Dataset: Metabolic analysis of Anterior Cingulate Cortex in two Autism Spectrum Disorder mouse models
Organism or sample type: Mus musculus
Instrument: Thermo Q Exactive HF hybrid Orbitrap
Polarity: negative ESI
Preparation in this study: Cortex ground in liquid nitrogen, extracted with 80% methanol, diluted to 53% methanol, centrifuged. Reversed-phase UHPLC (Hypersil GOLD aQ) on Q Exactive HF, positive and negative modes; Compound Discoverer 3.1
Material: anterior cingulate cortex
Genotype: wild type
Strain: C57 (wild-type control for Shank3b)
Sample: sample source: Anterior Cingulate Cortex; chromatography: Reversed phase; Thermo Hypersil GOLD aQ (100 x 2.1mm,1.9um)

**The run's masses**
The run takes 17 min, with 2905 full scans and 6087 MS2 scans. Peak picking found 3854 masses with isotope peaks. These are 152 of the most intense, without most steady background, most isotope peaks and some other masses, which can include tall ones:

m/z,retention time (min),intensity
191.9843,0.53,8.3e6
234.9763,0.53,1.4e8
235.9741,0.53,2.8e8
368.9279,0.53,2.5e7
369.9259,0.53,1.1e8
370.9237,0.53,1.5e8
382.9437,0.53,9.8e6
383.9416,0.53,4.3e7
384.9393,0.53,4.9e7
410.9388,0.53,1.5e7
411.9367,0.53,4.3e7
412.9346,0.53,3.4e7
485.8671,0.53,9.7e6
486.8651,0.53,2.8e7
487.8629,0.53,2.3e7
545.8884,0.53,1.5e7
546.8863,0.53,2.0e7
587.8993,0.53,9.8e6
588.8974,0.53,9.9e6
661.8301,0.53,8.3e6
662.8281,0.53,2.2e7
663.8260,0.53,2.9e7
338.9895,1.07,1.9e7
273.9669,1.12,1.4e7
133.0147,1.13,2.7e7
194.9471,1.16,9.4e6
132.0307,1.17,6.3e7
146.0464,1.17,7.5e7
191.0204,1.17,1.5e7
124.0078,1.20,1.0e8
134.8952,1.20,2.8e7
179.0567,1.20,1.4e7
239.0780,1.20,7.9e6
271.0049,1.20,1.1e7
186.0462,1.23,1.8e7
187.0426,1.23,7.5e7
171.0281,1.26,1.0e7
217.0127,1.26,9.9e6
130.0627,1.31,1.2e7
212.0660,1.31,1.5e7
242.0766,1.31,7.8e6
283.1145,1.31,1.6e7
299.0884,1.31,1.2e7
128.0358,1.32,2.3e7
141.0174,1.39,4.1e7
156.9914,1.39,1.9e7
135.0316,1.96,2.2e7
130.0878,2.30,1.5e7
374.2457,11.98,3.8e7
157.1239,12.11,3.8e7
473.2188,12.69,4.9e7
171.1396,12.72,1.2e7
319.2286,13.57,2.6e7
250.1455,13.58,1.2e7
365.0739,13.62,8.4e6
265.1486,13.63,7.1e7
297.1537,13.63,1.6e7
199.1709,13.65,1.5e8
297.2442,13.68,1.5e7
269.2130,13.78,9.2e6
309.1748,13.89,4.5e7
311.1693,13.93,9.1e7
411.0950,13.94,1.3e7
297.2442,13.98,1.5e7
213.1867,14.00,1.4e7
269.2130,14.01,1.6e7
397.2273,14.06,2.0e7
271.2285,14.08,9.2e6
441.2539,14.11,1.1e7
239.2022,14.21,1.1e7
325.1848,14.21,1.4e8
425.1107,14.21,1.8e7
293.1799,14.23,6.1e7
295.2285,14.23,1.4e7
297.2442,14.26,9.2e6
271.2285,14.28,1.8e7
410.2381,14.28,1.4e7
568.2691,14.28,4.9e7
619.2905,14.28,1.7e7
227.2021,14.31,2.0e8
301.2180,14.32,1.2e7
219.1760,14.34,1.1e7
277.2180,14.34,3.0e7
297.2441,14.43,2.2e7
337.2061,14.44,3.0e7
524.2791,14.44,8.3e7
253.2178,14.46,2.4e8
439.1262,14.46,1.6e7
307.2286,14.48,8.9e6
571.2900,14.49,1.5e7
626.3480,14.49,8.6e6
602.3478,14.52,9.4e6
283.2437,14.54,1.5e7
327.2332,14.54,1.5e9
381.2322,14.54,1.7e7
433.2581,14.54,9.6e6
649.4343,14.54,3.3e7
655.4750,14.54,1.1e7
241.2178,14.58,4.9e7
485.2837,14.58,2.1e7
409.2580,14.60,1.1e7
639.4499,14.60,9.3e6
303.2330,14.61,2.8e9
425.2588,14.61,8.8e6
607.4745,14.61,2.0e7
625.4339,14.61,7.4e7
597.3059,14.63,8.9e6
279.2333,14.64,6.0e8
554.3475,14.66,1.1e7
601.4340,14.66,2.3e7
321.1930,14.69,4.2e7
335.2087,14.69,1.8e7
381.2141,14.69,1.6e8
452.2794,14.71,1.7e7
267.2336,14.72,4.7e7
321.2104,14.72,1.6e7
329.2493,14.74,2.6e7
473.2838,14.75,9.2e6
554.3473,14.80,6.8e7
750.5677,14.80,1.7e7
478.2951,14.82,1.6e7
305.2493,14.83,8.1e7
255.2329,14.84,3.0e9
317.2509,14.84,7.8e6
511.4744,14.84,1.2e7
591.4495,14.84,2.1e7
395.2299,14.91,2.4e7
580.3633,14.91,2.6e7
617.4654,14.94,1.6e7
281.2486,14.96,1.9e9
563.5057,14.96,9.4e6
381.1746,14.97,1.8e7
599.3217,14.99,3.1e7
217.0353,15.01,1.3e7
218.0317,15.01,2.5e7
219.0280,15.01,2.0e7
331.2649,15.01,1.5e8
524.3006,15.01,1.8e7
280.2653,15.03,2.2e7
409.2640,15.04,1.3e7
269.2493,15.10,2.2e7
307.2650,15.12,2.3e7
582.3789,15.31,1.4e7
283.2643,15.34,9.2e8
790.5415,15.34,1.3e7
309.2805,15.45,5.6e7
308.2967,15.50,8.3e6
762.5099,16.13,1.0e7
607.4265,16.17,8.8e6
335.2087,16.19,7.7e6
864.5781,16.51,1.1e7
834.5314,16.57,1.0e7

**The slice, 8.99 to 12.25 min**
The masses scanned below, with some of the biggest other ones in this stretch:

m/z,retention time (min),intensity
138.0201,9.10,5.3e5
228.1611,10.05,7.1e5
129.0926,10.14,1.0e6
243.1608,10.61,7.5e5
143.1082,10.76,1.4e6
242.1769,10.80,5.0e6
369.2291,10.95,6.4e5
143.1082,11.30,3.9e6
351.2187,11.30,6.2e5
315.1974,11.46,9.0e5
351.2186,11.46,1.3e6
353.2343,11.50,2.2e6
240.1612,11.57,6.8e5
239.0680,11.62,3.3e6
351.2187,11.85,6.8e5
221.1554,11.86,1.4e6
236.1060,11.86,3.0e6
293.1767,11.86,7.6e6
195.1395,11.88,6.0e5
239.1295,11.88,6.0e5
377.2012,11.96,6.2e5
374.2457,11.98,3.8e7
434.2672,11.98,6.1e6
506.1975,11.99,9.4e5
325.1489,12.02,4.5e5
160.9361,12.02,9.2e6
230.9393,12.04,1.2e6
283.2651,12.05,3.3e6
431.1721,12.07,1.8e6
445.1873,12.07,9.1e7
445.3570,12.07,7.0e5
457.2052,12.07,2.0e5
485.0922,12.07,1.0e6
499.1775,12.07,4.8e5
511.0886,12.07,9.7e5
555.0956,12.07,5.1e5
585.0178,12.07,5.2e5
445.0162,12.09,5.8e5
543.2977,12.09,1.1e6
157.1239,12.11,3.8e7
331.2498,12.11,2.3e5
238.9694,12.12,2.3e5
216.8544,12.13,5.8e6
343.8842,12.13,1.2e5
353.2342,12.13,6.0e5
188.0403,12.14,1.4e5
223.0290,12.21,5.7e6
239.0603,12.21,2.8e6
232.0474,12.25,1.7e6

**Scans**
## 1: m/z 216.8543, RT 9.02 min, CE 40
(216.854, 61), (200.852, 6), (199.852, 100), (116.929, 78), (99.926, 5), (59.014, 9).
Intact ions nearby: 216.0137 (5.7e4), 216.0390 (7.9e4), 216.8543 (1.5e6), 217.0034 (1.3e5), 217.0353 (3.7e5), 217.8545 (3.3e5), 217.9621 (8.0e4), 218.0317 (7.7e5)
Reads as inorganic or metal-containing ion.

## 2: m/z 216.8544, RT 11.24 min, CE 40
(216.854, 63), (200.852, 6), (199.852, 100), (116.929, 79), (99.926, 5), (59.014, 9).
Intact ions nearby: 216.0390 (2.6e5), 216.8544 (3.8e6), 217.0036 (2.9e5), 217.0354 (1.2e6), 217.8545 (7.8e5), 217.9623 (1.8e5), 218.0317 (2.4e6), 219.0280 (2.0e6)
Reads as inorganic or metal-containing ion.

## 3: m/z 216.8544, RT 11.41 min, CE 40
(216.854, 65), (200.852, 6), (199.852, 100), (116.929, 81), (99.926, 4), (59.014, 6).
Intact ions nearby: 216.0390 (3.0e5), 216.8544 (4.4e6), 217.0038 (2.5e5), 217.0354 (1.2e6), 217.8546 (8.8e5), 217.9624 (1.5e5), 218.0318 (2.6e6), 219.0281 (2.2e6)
Reads as inorganic or metal-containing ion.

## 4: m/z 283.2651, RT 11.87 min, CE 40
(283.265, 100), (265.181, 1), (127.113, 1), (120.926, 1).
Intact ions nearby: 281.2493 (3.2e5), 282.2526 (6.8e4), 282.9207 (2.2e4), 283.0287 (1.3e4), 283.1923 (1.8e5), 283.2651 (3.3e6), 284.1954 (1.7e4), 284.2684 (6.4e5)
Ion C18H35O2-, likely [M-H]- of C18H36O2; structure open.

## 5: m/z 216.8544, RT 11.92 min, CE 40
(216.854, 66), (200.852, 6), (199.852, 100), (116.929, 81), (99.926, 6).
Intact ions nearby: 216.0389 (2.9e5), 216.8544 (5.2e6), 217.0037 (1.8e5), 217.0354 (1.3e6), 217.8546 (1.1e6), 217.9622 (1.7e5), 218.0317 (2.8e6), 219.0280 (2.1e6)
Reads as inorganic or metal-containing ion.

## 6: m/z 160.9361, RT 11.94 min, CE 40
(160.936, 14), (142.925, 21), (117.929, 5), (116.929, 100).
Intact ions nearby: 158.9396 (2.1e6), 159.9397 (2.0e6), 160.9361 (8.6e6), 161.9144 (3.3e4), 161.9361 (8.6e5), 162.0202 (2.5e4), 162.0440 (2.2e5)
Reads as inorganic or metal-containing ion.

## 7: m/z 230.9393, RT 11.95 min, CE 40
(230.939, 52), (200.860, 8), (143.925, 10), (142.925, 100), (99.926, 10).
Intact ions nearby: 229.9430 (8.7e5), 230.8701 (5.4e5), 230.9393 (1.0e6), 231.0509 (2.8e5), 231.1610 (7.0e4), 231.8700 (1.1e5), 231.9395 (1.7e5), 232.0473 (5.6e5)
Reads as inorganic or metal-containing ion.

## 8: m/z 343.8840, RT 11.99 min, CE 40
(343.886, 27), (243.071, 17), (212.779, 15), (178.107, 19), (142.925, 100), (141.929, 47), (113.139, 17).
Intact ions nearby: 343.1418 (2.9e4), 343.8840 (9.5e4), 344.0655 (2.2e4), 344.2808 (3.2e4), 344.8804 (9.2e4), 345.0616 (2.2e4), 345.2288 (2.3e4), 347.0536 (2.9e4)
Reads as inorganic or metal-containing ion.

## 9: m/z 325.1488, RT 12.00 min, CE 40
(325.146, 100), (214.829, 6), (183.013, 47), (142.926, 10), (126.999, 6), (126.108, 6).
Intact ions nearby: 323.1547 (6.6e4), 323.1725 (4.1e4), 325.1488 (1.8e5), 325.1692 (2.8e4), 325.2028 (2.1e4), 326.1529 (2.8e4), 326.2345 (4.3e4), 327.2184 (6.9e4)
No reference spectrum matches. Candidate ion formulas, none certain: C17H25O4S-, score 0.11.

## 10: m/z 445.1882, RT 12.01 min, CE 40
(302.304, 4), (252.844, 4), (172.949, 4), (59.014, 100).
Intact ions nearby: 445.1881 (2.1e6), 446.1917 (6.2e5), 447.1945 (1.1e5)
Ion C24H29O8-, likely [M-H]- of C24H30O8; structure open.
Peak assignments: 59.014 C2H3O2-

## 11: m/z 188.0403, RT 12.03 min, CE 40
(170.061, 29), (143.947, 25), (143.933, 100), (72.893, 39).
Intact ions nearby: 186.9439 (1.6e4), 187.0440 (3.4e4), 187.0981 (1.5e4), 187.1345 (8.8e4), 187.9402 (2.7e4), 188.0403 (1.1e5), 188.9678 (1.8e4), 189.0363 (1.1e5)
Reads as inorganic or metal-containing ion.

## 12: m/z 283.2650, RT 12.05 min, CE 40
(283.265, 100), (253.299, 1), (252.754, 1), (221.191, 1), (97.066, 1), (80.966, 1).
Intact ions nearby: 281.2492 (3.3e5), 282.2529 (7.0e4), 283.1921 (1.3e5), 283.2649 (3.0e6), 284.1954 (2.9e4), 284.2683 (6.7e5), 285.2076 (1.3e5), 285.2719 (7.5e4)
Composition C18H35O2-; not identified further.
Peak assignments: 97.066 C6H9O-; 221.191 C15H25O-; 283.265 precursor
Structure candidates for C18H36O2 [M-H]-, most likely first: stearic acid, CCCCCCCCCCCCCCCCCC(=O)O 0.11; not listed 0.89

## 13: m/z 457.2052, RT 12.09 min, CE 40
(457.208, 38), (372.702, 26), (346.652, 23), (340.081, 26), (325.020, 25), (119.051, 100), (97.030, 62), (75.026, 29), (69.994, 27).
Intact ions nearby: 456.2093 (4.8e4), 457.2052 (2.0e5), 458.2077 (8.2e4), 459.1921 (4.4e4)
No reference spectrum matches. Candidate ion formulas, none certain: C17H33N2O12-, score 0.36.

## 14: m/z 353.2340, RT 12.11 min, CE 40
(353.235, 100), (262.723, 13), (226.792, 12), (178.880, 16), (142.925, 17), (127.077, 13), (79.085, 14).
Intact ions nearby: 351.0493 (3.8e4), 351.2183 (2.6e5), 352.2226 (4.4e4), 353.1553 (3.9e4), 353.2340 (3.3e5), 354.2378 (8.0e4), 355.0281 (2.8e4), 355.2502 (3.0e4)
Composition C20H33O5-; not identified further. A better scan would help confirm this.

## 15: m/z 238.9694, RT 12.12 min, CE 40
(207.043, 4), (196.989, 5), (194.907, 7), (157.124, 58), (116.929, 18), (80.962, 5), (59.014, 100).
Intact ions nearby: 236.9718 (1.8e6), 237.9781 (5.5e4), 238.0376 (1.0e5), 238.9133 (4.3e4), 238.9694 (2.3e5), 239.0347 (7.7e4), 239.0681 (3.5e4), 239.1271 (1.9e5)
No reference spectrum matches. No formula scored well. The spectrum may be mixed.

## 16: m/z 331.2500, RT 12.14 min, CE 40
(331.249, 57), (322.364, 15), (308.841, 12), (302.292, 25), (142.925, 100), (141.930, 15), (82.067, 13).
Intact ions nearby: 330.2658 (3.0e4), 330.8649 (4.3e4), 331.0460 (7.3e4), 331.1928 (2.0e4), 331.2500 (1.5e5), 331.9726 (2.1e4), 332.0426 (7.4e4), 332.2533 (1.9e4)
Tentative composition C18H35O5-. Another ion of the same compound would help confirm this. Some main peaks are unassigned, so the spectrum may be mixed. The spectrum may be mixed.

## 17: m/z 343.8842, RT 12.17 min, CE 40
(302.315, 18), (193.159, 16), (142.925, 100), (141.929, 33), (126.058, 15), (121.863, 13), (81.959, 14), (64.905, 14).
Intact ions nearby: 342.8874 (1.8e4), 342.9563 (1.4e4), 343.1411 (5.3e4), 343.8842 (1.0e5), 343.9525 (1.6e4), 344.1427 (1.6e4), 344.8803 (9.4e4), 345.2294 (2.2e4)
Reads as inorganic or metal-containing ion.

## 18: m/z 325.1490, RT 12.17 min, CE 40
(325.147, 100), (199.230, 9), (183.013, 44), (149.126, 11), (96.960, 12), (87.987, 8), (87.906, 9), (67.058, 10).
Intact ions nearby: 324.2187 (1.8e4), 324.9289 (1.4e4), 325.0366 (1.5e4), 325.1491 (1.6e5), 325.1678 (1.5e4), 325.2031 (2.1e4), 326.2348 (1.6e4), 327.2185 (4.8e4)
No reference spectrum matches. Candidate ion formulas, none certain: C17H25O4S-, score 0.29.

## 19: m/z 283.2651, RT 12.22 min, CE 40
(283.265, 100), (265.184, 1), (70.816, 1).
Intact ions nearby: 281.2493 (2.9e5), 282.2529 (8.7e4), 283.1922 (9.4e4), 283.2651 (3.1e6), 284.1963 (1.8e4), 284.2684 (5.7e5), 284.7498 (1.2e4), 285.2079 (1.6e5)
Tentative composition C18H35O2-. A better scan would help confirm this.

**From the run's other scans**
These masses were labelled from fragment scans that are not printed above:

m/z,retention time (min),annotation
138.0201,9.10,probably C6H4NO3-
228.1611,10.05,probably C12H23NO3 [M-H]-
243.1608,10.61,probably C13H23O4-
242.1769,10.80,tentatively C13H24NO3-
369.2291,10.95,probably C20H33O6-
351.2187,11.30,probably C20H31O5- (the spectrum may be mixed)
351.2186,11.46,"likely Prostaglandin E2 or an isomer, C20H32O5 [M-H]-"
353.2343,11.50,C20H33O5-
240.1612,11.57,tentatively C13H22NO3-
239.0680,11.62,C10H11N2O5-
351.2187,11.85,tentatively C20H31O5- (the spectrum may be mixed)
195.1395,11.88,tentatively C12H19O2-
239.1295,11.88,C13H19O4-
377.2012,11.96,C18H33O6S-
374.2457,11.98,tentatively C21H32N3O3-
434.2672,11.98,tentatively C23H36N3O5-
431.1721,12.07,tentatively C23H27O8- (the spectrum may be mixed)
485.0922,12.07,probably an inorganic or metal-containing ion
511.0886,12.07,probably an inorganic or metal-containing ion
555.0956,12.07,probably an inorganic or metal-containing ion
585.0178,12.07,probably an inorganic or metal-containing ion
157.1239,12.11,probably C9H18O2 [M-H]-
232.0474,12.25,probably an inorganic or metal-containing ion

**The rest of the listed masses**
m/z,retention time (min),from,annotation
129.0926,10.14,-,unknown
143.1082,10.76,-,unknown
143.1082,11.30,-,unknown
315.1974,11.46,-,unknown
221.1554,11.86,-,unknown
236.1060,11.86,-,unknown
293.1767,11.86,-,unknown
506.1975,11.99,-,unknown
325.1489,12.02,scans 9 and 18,unknown
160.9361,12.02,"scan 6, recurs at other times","probably an inorganic or metal-containing ion (perhaps background, or a peak's tail)"
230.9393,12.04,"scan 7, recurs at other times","probably an inorganic or metal-containing ion (perhaps background, or a peak's tail)"
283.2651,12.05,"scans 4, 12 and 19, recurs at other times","probably C18H36O2 [M-H]- (perhaps background, or a peak's tail)"
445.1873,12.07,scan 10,probably C24H30O8 [M-H]-
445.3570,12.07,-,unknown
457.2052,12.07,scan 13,unknown
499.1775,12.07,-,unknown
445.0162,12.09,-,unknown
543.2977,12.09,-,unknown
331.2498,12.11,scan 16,tentatively C18H35O5- (the spectrum may be mixed)
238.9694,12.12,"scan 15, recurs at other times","unknown (perhaps background, or a peak's tail)"
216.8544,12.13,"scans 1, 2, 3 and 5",probably an inorganic or metal-containing ion
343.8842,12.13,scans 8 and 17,probably an inorganic or metal-containing ion
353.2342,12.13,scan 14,probably C20H33O5-
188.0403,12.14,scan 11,probably an inorganic or metal-containing ion
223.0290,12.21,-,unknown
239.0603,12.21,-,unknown